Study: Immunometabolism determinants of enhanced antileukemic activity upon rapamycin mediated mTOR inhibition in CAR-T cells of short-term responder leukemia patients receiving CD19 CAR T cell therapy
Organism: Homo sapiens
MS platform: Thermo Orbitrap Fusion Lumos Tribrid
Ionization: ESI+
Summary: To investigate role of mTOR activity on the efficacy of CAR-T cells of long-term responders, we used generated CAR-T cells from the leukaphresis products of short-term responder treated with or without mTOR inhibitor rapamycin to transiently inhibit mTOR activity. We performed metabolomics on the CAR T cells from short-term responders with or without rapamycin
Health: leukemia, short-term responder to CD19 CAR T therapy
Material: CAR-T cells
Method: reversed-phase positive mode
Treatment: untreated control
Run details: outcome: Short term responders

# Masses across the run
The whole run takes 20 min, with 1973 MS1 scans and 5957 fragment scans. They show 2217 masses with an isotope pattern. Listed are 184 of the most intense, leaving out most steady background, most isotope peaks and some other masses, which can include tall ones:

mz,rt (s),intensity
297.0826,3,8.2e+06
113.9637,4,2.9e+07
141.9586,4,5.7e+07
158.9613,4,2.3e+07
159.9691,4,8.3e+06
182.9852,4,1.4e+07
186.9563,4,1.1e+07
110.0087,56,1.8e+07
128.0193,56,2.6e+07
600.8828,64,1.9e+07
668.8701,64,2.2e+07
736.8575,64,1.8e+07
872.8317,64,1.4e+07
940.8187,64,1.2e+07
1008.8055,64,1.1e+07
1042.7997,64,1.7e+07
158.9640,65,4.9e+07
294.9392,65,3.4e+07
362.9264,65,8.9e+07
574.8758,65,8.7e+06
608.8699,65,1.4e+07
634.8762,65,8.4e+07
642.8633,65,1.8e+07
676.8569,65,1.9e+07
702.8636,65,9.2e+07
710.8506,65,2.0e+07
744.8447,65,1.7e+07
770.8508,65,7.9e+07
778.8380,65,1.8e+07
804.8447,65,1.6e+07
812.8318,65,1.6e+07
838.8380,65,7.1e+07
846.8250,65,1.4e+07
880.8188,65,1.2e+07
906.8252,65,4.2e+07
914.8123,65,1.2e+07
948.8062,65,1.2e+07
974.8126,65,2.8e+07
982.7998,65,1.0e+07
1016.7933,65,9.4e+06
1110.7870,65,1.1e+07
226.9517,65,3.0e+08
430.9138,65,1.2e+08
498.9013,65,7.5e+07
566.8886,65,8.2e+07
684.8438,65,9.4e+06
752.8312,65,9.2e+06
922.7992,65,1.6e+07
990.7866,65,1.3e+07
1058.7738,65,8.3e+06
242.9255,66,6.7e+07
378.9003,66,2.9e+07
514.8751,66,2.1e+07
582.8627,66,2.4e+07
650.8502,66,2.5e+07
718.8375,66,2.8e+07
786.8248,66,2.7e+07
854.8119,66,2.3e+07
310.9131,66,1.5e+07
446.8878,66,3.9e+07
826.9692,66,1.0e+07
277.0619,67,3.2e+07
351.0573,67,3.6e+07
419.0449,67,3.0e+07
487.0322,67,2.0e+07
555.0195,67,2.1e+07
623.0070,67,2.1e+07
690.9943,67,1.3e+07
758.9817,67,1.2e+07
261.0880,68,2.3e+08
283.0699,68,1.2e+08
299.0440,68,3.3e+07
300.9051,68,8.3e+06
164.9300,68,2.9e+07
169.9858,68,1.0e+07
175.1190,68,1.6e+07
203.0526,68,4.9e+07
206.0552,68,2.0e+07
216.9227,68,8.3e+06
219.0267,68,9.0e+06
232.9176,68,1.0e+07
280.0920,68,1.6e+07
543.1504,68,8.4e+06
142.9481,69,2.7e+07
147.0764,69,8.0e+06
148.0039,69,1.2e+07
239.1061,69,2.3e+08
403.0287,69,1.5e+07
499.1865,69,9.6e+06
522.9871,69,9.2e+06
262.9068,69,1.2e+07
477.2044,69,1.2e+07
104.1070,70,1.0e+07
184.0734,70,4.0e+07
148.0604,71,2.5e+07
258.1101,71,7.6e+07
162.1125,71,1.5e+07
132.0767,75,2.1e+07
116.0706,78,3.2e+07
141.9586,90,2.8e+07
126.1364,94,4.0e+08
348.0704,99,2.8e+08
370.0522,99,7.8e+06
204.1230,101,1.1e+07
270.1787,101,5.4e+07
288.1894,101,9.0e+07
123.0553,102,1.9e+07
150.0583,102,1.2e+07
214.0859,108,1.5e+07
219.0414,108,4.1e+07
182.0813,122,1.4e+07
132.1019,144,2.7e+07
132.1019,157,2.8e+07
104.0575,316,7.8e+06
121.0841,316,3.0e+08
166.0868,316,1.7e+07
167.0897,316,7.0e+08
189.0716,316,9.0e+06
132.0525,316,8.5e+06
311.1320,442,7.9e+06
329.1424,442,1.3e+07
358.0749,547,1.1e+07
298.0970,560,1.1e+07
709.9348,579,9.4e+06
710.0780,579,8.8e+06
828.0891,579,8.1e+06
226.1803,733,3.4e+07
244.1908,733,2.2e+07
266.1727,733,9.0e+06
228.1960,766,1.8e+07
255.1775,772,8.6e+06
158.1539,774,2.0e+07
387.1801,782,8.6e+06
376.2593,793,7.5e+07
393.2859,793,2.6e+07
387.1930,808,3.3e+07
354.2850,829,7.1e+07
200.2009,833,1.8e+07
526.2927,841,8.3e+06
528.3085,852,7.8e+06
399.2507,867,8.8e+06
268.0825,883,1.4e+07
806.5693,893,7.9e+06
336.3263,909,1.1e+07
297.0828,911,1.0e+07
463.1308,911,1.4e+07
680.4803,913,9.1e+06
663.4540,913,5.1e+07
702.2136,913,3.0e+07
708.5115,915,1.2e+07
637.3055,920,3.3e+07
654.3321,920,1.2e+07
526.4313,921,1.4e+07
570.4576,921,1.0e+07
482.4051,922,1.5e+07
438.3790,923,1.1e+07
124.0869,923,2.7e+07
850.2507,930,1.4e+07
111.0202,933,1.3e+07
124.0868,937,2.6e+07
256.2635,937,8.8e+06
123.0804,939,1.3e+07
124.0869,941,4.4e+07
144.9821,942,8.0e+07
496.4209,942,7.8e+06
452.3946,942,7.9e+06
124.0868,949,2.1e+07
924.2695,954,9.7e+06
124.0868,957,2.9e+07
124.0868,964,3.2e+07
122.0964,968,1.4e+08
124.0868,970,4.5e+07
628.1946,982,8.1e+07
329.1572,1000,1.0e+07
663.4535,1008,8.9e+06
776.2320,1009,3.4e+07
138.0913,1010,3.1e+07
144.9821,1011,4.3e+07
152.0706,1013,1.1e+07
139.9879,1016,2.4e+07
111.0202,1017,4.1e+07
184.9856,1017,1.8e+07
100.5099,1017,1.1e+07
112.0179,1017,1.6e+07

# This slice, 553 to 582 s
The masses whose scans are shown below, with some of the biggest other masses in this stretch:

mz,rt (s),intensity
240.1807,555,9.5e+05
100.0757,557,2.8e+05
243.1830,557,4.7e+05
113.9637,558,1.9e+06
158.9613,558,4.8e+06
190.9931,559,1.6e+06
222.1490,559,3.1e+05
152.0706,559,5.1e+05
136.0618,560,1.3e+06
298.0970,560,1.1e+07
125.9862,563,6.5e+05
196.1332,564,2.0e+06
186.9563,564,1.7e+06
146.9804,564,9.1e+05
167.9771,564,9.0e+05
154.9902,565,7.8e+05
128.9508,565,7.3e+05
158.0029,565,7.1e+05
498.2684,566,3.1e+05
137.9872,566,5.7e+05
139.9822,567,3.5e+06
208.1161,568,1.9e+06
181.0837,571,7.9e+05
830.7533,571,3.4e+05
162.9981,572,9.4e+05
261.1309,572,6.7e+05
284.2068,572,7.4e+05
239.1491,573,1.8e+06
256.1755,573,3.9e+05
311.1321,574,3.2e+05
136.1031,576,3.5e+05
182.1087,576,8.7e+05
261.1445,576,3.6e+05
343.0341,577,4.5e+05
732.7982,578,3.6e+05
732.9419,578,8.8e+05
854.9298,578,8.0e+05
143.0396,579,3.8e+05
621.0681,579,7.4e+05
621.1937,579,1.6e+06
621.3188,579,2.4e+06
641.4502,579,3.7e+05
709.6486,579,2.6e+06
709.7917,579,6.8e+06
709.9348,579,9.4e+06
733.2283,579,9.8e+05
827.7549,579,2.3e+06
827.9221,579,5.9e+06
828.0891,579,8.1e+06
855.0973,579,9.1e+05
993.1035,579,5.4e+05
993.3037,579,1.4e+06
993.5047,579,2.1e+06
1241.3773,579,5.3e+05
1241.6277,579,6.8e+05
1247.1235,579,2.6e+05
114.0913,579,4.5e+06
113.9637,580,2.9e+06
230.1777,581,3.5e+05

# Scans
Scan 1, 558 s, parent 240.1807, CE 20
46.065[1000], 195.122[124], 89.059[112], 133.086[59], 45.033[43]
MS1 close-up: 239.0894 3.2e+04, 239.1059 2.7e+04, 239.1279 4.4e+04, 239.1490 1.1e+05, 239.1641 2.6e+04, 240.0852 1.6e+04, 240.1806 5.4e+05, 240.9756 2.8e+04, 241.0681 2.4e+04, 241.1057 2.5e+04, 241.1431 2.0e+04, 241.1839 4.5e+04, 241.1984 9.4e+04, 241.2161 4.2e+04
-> Ion formula probably C10H26NO5+. This spectrum alone may not be enough to confirm it. Confidence 0.82.
Annotated peaks:
- 45.033 = C2H5O+
- 89.059 = C4H9O2+
- 195.122 = C8H19O5+ (loss of C2H7N)

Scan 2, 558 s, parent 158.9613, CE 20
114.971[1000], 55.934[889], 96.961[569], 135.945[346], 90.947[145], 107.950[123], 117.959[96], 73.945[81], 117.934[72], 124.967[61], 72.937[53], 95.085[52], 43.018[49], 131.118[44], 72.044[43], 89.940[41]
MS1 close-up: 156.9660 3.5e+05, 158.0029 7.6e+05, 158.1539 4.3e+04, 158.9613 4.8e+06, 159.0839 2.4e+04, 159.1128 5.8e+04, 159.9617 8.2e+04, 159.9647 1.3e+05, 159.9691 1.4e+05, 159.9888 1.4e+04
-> Reads as salt cluster ion. Confidence 0.80.

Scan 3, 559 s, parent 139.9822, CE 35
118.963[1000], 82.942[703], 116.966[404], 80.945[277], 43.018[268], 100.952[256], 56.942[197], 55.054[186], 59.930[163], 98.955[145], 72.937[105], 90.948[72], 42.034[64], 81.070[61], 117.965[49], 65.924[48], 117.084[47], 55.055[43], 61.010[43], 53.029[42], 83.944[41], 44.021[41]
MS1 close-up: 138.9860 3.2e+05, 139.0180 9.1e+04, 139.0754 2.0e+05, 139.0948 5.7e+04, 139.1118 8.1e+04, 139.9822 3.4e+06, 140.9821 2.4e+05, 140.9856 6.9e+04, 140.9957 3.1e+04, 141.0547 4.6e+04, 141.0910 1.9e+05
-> Reads as inorganic or metal-containing ion. Confidence 0.80.

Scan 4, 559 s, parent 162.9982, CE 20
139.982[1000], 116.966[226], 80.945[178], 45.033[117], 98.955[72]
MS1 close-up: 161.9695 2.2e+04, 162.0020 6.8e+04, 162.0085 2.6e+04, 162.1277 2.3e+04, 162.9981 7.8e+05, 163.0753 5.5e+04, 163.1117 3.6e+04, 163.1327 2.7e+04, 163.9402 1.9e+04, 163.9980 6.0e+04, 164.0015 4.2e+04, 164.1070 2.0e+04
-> Reads as inorganic or metal-containing ion. Confidence 0.80.

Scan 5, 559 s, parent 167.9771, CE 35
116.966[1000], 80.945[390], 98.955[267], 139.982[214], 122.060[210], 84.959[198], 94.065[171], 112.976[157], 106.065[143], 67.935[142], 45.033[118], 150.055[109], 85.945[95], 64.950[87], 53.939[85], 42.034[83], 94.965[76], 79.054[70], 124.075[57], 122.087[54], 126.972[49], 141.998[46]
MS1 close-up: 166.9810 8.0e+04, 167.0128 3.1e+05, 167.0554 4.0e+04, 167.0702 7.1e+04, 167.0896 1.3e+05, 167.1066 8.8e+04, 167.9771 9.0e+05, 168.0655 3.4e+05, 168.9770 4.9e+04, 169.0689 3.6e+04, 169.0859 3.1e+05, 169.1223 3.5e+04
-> Reads as inorganic or metal-containing ion. Confidence 0.80.

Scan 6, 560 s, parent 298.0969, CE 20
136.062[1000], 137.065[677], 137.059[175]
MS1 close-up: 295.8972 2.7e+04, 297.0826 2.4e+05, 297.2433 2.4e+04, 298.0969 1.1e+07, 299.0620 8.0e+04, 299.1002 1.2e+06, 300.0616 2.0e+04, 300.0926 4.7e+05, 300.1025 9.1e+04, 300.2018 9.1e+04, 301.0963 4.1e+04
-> Likely 5'-methylthioadenosine, CSCC1OC(n2cnc3c(N)ncnc32)C(O)C1O (C11H15N5O3S, [M+H]+). Confidence 0.80.
Structure candidates for C11H15N5O3S [M+H]+, most likely first:
- 5'-methylthioadenosine, CSCC1OC(n2cnc3c(N)ncnc32)C(O)C1O 0.80
- CSCC1OCC(O)(n2cnc3c(N)ncnc32)C1O 0.03
- something else 0.17
Annotated peaks:
- 136.062 = C5H6N5+ protonated adenine
- 137.059 = C8H9O2+ (loss of C3H7N5OS)

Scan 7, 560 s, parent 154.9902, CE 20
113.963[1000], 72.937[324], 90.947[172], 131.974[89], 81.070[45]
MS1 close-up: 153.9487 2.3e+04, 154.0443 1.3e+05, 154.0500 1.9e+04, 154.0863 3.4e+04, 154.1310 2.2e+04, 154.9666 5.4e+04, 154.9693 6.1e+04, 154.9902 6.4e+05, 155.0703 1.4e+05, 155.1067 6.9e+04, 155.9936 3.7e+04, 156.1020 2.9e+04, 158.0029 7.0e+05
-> Reads as inorganic or metal-containing ion. Confidence 0.80.

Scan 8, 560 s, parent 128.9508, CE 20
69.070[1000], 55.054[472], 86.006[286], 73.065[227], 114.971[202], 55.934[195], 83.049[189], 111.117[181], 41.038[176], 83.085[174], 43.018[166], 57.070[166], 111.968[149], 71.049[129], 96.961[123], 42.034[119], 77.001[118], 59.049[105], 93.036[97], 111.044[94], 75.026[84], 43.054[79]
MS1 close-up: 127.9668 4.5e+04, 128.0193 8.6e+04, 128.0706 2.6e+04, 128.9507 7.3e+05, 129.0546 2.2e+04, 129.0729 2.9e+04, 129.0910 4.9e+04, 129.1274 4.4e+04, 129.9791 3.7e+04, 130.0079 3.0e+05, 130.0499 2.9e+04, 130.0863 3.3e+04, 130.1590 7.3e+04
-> Ion formula probably C2H3Cl2O2+. This spectrum alone may not be enough to confirm it. Much of the strong signal is not assigned to this ion.

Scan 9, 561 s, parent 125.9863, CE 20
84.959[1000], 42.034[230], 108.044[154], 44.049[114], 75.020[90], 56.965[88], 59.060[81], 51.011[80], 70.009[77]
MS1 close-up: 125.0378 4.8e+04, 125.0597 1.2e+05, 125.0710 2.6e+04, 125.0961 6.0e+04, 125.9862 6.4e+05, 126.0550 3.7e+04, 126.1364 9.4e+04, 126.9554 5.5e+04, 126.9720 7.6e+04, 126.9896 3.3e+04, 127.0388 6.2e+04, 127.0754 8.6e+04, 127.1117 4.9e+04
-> Reads as inorganic or metal-containing ion. This scan alone may not settle the call. Confidence 0.78.

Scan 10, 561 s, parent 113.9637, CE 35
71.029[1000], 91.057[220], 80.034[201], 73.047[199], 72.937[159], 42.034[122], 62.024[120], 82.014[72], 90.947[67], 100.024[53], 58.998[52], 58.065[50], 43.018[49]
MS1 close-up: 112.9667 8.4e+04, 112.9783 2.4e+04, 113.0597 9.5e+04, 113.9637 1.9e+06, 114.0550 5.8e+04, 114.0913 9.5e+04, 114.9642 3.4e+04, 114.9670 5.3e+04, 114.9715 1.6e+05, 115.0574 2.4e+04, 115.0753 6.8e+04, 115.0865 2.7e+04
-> No confident match or formula.

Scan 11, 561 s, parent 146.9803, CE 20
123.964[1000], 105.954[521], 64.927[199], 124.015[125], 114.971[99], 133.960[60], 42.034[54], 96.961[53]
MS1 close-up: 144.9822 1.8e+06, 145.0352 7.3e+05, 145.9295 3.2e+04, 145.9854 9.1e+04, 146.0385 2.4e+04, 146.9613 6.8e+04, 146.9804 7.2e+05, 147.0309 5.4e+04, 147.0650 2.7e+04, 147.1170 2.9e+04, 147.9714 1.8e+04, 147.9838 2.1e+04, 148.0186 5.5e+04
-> Reads as inorganic or metal-containing ion. Confidence 0.80.

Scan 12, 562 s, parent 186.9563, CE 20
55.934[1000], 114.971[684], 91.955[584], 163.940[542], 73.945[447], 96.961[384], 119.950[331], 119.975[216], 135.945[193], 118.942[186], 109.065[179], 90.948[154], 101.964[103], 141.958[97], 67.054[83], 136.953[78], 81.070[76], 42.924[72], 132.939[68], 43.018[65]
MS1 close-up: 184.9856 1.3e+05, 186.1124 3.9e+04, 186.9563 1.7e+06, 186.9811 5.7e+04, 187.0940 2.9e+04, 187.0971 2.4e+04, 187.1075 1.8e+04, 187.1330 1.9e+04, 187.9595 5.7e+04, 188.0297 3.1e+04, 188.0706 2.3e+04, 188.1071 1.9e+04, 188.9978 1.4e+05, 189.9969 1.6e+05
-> Reads as inorganic or metal-containing ion. Confidence 0.80.

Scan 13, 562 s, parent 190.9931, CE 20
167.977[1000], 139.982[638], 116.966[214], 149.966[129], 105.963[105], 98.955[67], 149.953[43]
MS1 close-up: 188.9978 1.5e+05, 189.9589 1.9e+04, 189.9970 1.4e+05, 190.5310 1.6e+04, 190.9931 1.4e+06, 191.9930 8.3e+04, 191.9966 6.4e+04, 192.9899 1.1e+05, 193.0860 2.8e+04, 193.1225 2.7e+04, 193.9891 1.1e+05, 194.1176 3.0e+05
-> Reads as inorganic or metal-containing ion. Confidence 0.80.

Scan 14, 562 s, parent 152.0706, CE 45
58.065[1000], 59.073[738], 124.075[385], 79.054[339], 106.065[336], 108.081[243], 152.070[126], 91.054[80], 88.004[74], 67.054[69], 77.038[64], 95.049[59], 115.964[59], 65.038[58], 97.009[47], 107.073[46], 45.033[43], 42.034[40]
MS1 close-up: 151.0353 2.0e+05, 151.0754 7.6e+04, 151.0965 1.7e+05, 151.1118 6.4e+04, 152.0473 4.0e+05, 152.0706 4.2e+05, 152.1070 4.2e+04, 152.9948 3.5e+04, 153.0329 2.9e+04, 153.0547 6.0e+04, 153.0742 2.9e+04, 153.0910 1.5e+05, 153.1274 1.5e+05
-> Ion formula probably C8H10NO2+. The spectrum may be mixed.

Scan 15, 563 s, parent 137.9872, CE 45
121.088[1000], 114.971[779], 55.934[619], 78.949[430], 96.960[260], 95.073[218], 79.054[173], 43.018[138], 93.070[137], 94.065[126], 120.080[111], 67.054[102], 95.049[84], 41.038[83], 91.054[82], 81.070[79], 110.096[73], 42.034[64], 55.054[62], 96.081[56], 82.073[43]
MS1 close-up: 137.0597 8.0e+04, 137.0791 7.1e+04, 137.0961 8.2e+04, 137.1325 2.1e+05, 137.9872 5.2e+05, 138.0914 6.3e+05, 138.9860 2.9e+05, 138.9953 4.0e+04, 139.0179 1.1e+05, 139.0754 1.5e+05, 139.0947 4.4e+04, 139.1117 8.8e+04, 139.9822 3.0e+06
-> By mass alone: 43.018 C2H3O+, 42.034 C2H4N+. The spectrum may be mixed.

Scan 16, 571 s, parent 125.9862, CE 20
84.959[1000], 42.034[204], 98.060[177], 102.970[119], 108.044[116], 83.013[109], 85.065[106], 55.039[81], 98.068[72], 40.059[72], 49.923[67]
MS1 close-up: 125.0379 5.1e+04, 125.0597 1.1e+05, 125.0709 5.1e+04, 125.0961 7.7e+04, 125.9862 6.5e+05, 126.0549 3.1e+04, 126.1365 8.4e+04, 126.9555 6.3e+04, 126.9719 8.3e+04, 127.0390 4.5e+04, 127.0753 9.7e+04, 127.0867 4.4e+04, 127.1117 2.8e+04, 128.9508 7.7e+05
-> Reads as inorganic or metal-containing ion. This scan alone may not settle the call. Confidence 0.78.

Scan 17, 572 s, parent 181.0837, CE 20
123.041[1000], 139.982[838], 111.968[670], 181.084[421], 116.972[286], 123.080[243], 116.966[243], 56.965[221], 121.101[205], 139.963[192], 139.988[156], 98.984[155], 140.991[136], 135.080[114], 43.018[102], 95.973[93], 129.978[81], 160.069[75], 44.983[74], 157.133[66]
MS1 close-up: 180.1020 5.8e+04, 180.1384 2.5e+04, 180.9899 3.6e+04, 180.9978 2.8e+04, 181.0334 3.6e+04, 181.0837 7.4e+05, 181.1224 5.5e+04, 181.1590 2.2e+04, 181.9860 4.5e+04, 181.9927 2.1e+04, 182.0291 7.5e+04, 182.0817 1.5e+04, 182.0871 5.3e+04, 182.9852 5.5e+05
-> Ion formula probably C8H14NaO3+. This spectrum alone may not be enough to confirm it. Much of the strong signal is not assigned to this ion.

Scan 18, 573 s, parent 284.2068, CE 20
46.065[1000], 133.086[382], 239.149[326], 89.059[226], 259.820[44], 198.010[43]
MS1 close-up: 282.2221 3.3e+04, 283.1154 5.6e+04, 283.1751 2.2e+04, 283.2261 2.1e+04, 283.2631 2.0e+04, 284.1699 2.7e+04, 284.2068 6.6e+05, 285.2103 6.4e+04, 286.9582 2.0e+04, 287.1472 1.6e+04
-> Ion formula probably C12H30NO6+. This spectrum alone may not be enough to confirm it. Confidence 0.61.
Annotated peaks:
- 89.059 = C4H9O2+
- 133.086 = C6H13O3+
- 239.149 = C10H23O6+ (loss of C2H7N)

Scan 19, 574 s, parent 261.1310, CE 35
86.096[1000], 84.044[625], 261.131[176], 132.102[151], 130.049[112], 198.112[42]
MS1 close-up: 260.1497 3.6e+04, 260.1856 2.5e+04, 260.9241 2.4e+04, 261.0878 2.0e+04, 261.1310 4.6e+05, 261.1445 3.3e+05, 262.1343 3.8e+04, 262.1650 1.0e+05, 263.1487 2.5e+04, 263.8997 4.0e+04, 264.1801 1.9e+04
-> By mass alone: 132.102 C6H14NO2+, 86.096 C5H12N+, 84.044 C4H6NO+.

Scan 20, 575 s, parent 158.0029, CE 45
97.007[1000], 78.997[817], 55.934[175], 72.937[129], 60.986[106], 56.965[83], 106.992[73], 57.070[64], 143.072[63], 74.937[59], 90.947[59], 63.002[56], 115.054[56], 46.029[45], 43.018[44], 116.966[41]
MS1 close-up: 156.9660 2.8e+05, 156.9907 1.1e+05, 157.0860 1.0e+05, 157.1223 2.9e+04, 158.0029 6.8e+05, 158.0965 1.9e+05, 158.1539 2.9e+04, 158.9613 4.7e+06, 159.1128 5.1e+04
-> No annotation.

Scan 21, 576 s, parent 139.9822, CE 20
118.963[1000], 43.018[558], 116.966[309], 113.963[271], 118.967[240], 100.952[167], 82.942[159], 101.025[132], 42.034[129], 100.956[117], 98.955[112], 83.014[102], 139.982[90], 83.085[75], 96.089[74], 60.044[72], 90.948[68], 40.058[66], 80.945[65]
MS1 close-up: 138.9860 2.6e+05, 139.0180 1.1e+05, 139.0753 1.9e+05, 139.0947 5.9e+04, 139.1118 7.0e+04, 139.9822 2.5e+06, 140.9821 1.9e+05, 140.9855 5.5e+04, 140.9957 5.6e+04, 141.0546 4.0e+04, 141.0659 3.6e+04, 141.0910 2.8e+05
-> Reads as inorganic or metal-containing ion. This scan alone may not settle the call. Confidence 0.78.

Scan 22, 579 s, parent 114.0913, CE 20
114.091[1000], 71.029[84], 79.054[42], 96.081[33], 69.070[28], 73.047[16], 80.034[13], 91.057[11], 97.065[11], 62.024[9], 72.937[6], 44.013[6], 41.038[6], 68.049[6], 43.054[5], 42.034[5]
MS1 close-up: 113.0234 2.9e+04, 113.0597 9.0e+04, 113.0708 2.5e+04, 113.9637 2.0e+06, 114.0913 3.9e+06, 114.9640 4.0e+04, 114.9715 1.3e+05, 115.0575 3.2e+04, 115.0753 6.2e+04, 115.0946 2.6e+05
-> Ion formula C6H12NO+; adduct and structure open.

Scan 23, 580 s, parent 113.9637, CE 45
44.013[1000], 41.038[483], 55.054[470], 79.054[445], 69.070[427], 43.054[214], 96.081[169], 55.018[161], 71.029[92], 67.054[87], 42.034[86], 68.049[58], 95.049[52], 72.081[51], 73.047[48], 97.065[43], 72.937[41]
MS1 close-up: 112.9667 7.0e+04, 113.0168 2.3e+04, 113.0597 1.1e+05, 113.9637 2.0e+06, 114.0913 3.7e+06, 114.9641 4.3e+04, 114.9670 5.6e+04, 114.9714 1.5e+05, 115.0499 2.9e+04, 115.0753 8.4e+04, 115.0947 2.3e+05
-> Unknown. The spectrum may be mixed.

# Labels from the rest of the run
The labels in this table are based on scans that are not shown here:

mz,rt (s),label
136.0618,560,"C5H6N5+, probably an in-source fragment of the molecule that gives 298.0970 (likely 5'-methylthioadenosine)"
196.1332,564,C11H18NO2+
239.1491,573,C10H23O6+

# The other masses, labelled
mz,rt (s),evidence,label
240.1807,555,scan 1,tentatively C10H26NO5+
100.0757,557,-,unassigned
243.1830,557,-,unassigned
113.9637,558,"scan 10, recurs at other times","unassigned (perhaps background, or a peak's tail)"
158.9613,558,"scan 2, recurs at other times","probably a salt cluster ion (perhaps background, or a peak's tail)"
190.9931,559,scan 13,probably an inorganic or metal-containing ion
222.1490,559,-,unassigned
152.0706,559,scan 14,tentatively C8H10NO2+ (the spectrum may be mixed)
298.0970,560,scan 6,"likely 5'-methylthioadenosine, C11H15N5O3S [M+H]+"
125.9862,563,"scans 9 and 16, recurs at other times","probably an inorganic or metal-containing ion (perhaps background, or a peak's tail)"
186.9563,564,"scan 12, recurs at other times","probably an inorganic or metal-containing ion (perhaps background, or a peak's tail)"
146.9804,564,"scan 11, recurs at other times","probably an inorganic or metal-containing ion (perhaps background, or a peak's tail)"
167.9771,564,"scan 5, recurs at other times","probably an inorganic or metal-containing ion (perhaps background, or a peak's tail)"
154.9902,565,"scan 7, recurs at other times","probably an inorganic or metal-containing ion (perhaps background, or a peak's tail)"
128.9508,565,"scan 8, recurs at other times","tentatively C2H3Cl2O2+ (the spectrum may be mixed) (perhaps background, or a peak's tail)"
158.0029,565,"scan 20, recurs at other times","unassigned (perhaps background, or a peak's tail)"
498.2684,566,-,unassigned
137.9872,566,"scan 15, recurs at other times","unassigned (perhaps background, or a peak's tail)"
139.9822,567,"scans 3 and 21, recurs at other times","probably an inorganic or metal-containing ion (perhaps background, or a peak's tail)"
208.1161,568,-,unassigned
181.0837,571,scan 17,tentatively C8H14NaO3+ (the spectrum may be mixed)
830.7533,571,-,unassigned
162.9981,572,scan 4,probably an inorganic or metal-containing ion
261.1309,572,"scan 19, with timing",probably [M+Na]+ of the molecule that gives 239.1491 (C10H22O6)
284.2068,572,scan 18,tentatively C12H30NO6+
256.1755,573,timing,probably [M+NH4]+ of the molecule that gives 239.1491 (C10H22O6)
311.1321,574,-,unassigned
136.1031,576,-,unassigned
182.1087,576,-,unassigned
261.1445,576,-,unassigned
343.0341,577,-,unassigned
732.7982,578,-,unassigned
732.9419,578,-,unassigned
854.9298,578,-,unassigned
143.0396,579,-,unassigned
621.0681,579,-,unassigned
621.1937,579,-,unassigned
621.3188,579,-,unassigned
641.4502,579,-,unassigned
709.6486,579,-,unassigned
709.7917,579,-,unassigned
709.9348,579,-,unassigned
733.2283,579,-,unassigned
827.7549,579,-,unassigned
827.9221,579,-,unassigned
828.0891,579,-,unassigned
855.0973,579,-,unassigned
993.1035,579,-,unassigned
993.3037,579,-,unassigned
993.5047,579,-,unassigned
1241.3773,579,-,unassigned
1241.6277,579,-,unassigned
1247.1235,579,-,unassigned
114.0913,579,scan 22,probably C6H12NO+
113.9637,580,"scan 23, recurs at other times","unassigned (perhaps background, or a peak's tail)"
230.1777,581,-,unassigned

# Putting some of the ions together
- At 560 s, 2 masses probably come from one molecule, likely 5'-methylthioadenosine (C11H15N5O3S): 298.0970 [M+H]+ and 136.0618 fragment.
- At 573 s, 3 masses probably come from one molecule, C10H22O6: 239.1491 [M+H]+, 261.1309 [M+Na]+ and 256.1755 [M+NH4]+.